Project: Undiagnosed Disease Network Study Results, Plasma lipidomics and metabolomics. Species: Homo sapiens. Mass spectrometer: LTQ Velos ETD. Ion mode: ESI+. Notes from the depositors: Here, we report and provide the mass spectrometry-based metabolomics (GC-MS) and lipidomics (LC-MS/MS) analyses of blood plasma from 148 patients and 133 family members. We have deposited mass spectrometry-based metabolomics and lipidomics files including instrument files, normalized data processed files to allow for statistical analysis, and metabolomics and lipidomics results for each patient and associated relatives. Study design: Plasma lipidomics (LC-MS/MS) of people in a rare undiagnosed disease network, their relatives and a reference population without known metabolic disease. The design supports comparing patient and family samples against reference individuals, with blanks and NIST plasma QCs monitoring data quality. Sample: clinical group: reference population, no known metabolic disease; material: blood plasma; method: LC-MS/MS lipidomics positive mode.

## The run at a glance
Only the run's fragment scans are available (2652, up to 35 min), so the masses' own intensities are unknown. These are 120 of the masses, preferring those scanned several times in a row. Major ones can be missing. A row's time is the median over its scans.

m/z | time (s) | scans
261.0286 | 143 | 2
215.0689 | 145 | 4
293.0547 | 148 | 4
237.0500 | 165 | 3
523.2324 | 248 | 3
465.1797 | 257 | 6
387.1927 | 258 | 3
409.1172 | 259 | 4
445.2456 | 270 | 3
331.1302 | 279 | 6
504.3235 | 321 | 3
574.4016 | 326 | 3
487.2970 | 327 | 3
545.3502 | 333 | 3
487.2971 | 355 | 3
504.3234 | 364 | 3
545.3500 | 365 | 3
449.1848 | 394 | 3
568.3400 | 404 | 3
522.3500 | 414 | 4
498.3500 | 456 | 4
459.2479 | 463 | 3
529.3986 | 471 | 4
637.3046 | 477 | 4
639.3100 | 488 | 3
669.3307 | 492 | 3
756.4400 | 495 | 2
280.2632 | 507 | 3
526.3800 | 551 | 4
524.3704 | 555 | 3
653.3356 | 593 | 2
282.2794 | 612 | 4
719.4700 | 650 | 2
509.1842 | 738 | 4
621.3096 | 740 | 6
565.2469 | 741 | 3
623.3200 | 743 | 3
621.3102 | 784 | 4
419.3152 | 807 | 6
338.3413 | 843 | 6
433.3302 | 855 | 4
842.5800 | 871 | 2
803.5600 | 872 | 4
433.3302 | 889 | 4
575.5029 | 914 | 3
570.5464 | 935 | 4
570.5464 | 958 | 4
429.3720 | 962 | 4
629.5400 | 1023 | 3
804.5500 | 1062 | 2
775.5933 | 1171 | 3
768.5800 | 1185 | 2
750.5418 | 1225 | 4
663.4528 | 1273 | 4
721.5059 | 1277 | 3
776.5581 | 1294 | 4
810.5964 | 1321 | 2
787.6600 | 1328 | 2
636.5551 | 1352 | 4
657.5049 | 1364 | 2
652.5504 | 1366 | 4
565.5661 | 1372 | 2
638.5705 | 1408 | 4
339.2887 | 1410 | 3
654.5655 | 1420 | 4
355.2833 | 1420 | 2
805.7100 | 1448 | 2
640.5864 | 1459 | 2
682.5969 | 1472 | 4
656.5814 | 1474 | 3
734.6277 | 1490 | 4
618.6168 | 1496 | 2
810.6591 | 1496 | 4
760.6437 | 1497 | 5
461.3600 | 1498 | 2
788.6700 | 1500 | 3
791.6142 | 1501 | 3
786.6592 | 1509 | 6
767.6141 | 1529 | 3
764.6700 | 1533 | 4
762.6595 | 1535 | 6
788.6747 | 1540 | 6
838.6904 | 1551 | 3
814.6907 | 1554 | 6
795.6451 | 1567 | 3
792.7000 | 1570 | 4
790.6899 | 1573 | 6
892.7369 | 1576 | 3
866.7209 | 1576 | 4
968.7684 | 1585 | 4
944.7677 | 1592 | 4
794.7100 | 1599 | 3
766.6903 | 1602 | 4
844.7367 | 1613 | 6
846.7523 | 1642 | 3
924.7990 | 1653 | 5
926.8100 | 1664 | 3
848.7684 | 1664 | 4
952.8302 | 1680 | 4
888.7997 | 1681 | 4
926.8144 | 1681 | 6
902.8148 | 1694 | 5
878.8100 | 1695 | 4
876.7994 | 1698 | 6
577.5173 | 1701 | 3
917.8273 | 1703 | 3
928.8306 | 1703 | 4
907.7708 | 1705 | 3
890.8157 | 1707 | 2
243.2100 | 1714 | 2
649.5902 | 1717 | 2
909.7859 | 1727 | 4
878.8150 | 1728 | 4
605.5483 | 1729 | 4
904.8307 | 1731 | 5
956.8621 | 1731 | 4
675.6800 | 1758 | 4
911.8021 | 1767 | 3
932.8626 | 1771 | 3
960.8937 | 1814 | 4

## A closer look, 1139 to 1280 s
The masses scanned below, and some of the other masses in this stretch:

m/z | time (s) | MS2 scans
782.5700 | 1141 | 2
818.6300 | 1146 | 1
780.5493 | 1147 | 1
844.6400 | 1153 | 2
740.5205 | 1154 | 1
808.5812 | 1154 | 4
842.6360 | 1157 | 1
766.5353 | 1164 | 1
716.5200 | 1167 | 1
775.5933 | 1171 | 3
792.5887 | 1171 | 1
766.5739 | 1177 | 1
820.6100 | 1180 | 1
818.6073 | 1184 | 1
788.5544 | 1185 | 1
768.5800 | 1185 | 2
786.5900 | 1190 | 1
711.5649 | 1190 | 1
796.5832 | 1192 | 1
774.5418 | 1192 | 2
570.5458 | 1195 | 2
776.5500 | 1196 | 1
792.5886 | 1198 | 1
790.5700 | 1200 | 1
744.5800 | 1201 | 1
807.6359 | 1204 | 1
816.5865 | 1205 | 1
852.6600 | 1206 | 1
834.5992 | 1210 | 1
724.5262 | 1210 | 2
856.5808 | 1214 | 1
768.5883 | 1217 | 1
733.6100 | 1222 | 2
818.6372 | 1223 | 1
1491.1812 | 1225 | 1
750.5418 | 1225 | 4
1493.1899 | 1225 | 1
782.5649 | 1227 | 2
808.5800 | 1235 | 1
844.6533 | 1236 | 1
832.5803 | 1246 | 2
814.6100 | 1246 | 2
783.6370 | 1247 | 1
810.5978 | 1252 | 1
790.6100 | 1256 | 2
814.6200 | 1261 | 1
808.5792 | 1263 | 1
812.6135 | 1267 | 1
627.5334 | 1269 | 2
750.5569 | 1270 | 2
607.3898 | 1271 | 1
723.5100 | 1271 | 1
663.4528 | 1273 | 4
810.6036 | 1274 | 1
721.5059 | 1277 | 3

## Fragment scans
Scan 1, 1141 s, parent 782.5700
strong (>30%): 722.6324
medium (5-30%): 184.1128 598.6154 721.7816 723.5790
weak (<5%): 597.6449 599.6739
Tentative composition C44H81NO8P+. A better scan would help confirm this. Much of the strong signal is not assigned to this ion.

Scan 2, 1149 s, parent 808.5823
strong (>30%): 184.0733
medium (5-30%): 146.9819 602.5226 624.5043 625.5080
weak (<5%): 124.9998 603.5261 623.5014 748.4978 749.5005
A weak lead: PC 38:5, C46H82NO8P, [M+H]+.
Fragment ions:
  184.0733 C5H15NO4P+

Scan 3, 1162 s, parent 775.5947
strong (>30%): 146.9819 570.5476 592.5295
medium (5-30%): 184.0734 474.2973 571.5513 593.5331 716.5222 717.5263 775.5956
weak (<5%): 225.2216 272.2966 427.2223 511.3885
Tentative composition C42H84N2O8P+. A better scan would help confirm this.
Fragment ions:
  775.5956 C42H84N2O8P+ (precursor)
  716.5222 C39H75NO8P+
  592.5295 C37H70NO4+
  474.2973 C24H45NO6P+
  184.0734 C5H15NO4P+

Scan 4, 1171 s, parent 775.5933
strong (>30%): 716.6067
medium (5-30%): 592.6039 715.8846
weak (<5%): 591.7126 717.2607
Tentative composition C42H84N2O8P+. A better scan would help confirm this.

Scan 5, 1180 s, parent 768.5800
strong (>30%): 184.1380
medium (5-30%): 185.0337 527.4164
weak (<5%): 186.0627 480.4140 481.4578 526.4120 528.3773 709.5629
Tentative composition C44H81NO7P+. What was isolated is the M+2 isotope of that ion.

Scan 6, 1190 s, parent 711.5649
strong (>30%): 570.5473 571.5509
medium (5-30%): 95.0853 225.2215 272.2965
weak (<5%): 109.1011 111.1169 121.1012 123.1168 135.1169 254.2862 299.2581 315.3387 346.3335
Mass differences fit C2H8NO4P to 570.5473. Small ions: 95.0853 C7H11+. Candidate ion formulas, none certain: C44H75N2O5+ 0.11. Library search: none.

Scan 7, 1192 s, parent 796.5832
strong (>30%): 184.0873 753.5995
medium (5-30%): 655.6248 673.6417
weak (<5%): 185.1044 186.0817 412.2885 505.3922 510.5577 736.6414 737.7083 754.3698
Tentative composition C45H83NO8P+. Class: Glycerophospholipids. A better scan would help confirm this.
Fragment ions:
  184.0873 C13H12O+•

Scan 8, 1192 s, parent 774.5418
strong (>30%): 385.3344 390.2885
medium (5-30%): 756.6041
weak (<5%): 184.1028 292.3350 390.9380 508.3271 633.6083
Composition C45H77NO7P+; not identified further. A better scan would help confirm this.
Fragment ions:
  385.3344 C26H43NO+•

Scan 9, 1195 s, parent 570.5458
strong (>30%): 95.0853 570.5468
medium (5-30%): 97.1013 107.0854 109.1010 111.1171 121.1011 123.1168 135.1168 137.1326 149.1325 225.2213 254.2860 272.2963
Small ions: 149.1325 C11H17+, 137.1326 C10H17+, 135.1168 C10H15+, 123.1168 C9H15+, 121.1011 C9H13+, 111.1171 C8H15+, 109.1010 C8H13+, 107.0854 C8H11+, 97.1013 C7H13+, 95.0853 C7H11+. Formula: undetermined. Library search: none.

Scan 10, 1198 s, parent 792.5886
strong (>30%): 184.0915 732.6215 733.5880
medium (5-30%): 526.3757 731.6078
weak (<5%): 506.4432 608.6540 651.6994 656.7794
Tentative composition C46H83NO7P+. Much of the strong signal is not assigned to this ion.

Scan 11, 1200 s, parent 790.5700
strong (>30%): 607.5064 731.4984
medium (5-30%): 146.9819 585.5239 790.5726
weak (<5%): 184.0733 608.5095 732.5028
Ion C44H82NNaO7P+, likely [M+Na]+ of C44H82NO7P; structure open. Class: Glycerophospholipids.
Fragment ions:
  790.5726 C44H82NNaO7P+ (precursor)
  731.4984 C41H73NaO7P+
  146.9819 C2H5NaO4P+

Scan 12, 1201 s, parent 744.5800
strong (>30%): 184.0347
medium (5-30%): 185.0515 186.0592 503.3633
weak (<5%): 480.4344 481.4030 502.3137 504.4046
Tentative composition C42H81NO7P+. What was isolated is the M+2 isotope of that ion.

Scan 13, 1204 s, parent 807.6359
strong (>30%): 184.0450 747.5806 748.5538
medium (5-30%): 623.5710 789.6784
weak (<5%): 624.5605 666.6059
Tentative composition C47H88N2O6P+. A better scan would help confirm this.

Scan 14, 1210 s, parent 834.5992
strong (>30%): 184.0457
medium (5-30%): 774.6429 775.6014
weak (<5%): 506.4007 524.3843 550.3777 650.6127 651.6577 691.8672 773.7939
Tentative composition C48H85NO8P+. A better scan would help confirm this.

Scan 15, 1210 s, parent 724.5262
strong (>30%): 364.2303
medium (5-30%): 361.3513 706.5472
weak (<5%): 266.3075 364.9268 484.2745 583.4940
Tentative composition C41H75NO7P+. Class: Glycerophospholipids. A better scan would help confirm this.

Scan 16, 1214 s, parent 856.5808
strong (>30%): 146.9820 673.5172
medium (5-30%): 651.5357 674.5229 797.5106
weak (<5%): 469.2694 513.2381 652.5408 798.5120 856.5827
A weak lead: PC 40:6, C48H84NO8P, [M+Na]+.
Fragment ions:
  856.5827 C48H84NNaO8P+ (precursor)
  797.5106 C45H75NaO8P+
  651.5357 C43H71O4+
  513.2381 C27H39NaO6P+
  146.9820 C2H5NaO4P+

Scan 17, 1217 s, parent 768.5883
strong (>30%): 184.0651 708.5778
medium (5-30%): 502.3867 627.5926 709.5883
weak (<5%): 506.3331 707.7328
A weak lead: PC 36:2, C44H84NO8P, [M+H-H2O]+.
Fragment ions:
  709.5883 C43H82O5P+

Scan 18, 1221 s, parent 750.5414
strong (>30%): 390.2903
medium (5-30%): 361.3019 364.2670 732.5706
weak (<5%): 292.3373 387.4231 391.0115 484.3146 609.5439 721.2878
Ion C43H77NO7P+, likely [M+H-H2O]+ of C43H78NO8P; structure open. Class: Glycerophospholipids.

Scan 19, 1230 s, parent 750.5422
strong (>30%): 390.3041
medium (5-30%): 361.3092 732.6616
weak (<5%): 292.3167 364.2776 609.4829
Tentative composition C43H77NO7P+. A better scan would help confirm this.
Fragment ions:
  361.3092 C24H41O2+

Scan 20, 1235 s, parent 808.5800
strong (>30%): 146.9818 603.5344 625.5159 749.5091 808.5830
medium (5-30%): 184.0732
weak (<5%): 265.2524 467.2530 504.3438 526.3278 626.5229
Tentative composition C44H84NNaO8P+. Class: Glycerophospholipids.
Fragment ions:
  808.5830 C44H84NNaO8P+ (precursor)
  749.5091 C41H75NaO8P+
  467.2530 C23H41NaO6P+
  146.9818 C2H5NaO4P+

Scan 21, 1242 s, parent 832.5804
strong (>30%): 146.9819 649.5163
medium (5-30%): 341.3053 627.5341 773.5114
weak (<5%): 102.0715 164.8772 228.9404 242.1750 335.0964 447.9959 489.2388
A weak lead: PC 38:4, C46H84NO8P, [M+Na]+.
Fragment ions:
  773.5114 C43H75NaO8P+
  489.2388 C25H39NaO6P+
  341.3053 C21H41O3+
  146.9819 C2H5NaO4P+

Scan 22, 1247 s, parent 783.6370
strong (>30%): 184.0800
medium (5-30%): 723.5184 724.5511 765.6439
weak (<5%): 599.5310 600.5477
Tentative composition C45H88N2O6P+. A better scan would help confirm this.

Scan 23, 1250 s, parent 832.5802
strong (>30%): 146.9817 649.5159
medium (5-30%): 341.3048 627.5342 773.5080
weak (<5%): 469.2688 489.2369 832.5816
A weak lead: PC 38:4, C46H84NO8P, [M+Na]+.
Fragment ions:
  832.5816 C46H84NNaO8P+ (precursor)
  773.5080 C43H75NaO8P+
  489.2369 C25H39NaO6P+
  341.3048 C21H41O3+
  146.9817 C2H5NaO4P+

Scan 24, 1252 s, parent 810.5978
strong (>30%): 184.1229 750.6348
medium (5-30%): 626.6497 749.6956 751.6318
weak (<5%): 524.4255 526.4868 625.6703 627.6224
Tentative composition C46H85NO8P+.

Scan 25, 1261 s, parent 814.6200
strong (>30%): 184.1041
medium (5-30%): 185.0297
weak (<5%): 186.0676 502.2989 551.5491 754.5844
Tentative composition C46H87NO8P+. What was isolated is the M+2 isotope of that ion.

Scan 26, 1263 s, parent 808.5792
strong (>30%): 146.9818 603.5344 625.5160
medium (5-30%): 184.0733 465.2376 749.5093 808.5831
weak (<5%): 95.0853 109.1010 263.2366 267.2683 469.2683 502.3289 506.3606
Ion C44H84NNaO8P+, likely [M+Na]+ of C44H84NO8P; structure open. Class: Glycerophospholipids.
Fragment ions:
  808.5831 C44H84NNaO8P+ (precursor)
  749.5093 C41H75NaO8P+
  465.2376 C23H39NaO6P+
  146.9818 C2H5NaO4P+

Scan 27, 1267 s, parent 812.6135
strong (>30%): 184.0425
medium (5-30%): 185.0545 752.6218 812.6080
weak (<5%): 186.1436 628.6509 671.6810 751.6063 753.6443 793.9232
Tentative composition C46H87NO8P+. A better scan would help confirm this.

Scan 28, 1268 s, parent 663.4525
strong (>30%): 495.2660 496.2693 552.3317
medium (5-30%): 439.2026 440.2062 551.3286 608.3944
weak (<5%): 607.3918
Likely Tris(2,4-di-tert-butylphenyl)phosphate, CC(C)(C)c1ccc(OP(=O)(Oc2ccc(C(C)(C)C)cc2C(C)(C)C)Oc2ccc(C(C)(C)C)cc2C(C)(C)C)c(C(C)(C)C)c1 (C42H63O4P, [M+H]+).

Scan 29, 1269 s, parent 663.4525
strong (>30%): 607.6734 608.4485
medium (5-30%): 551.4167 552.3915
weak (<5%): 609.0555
Composition C42H64O4P+; not identified further. A better scan would help confirm this. Much of the strong signal is not assigned to this ion.

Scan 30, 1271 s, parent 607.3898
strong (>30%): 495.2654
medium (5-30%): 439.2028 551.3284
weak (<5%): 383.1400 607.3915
Ion C38H56O4P+, likely [M+H]+ of C38H55O4P; structure open. Class: Organic phosphoric acids and derivatives.
Fragment ions:
  607.3915 C38H56O4P+ (precursor)
  551.3284 C34H48O4P+
  495.2654 C30H40O4P+
  439.2028 C26H32O4P+
Candidates for C38H55O4P [M+H]+, with the chance of each:
  CC(C)(C)c1ccc(OP(=O)(Oc2ccc(C(C)(C)C)cc2C(C)(C)C)Oc2ccc(C(C)(C)C)cc2C(C)(C)C)cc1 (in silico), p=16%
  (2-tert-butylphenyl) bis(2,4-ditert-butylphenyl) phosphate, CC(C)(C)c1ccc(OP(=O)(Oc2ccccc2C(C)(C)C)Oc2ccc(C(C)(C)C)cc2C(C)(C)C)c(C(C)(C)C)c1, p=4%
  other, p=80%

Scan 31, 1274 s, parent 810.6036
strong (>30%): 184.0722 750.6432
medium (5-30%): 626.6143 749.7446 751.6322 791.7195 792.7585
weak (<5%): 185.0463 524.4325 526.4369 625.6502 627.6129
Ion C46H85NO8P+, likely [M+H]+ of C46H84NO8P; structure open. Class: Glycerophospholipids.
Fragment ions:
  184.0722 C5H15NO4P+

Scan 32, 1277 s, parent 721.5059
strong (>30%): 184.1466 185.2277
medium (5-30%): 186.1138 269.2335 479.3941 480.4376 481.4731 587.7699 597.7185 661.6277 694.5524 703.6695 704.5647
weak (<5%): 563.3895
Tentative composition C38H73O12+. A better scan would help confirm this.
Fragment ions:
  479.3941 C26H55O7+

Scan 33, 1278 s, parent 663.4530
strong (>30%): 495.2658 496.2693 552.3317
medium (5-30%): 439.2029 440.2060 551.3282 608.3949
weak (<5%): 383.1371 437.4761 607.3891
Likely Tris(2,4-di-tert-butylphenyl)phosphate, CC(C)(C)c1ccc(OP(=O)(Oc2ccc(C(C)(C)C)cc2C(C)(C)C)Oc2ccc(C(C)(C)C)cc2C(C)(C)C)c(C(C)(C)C)c1 (C42H63O4P, [M+H]+).

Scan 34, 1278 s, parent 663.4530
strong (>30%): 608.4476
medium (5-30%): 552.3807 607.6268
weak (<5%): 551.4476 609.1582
Composition C42H64O4P+; not identified further. A better scan would help confirm this. Much of the strong signal is not assigned to this ion.

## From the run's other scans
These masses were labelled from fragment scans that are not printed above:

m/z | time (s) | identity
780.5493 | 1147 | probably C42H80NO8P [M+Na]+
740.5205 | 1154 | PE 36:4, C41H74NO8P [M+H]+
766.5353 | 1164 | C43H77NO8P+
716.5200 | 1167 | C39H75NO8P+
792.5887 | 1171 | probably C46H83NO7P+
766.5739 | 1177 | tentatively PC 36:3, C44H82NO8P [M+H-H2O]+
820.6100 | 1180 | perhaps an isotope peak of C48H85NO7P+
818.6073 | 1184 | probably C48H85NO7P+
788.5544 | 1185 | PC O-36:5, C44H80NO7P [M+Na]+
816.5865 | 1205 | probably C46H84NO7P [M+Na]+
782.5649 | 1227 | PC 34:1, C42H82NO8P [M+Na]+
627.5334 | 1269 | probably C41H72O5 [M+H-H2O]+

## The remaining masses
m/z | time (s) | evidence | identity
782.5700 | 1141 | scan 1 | tentatively C44H81NO8P+ (the spectrum may be mixed)
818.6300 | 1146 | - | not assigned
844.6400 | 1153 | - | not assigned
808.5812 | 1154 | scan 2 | tentatively PC 38:5, C46H82NO8P [M+H]+
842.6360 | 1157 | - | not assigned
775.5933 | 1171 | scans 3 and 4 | tentatively C42H84N2O8P+
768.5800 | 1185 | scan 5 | perhaps an isotope peak of C44H81NO7P+
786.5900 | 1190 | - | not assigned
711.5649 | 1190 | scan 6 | not assigned
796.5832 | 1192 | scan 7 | tentatively C45H83NO8P+
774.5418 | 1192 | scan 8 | probably C45H77NO7P+
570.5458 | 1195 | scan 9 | not assigned
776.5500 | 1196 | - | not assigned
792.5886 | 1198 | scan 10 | tentatively C46H83NO7P+ (the spectrum may be mixed)
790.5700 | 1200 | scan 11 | probably C44H82NO7P [M+Na]+
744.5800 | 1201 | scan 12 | perhaps an isotope peak of C42H81NO7P+
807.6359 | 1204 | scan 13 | tentatively C47H88N2O6P+
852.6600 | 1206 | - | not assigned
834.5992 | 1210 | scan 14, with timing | probably [M+H]+ of the molecule that gives 856.5808 (tentatively PC 40:6)
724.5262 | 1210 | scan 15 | tentatively C41H75NO7P+
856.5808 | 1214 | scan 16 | tentatively PC 40:6, C48H84NO8P [M+Na]+
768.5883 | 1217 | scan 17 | tentatively PC 36:2, C44H84NO8P [M+H-H2O]+
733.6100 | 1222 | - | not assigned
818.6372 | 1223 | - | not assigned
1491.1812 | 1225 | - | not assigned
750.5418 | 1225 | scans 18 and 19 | probably C43H78NO8P [M+H-H2O]+
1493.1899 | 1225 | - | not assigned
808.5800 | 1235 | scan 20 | tentatively C44H84NNaO8P+
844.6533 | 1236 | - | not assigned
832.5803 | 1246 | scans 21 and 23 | tentatively PC 38:4, C46H84NO8P [M+Na]+
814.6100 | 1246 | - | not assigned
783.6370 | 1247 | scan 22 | tentatively C45H88N2O6P+
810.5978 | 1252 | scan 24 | tentatively C46H85NO8P+
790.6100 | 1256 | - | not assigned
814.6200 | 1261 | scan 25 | perhaps an isotope peak of C46H87NO8P+
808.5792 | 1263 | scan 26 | probably C44H84NO8P [M+Na]+
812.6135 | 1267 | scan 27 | tentatively C46H87NO8P+
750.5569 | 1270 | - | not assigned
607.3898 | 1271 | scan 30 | probably C38H55O4P [M+H]+
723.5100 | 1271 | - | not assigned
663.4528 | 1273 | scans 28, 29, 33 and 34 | likely Tris(2,4-di-tert-butylphenyl)phosphate, C42H63O4P [M+H]+, usually a lab contaminant
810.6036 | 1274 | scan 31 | probably C46H84NO8P [M+H]+
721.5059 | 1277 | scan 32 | tentatively C38H73O12+

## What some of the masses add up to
- At 1214 s, 2 masses probably come from one molecule, tentatively PC 40:6 (C48H84NO8P): 856.5808 [M+Na]+ and 834.5992 [M+H]+.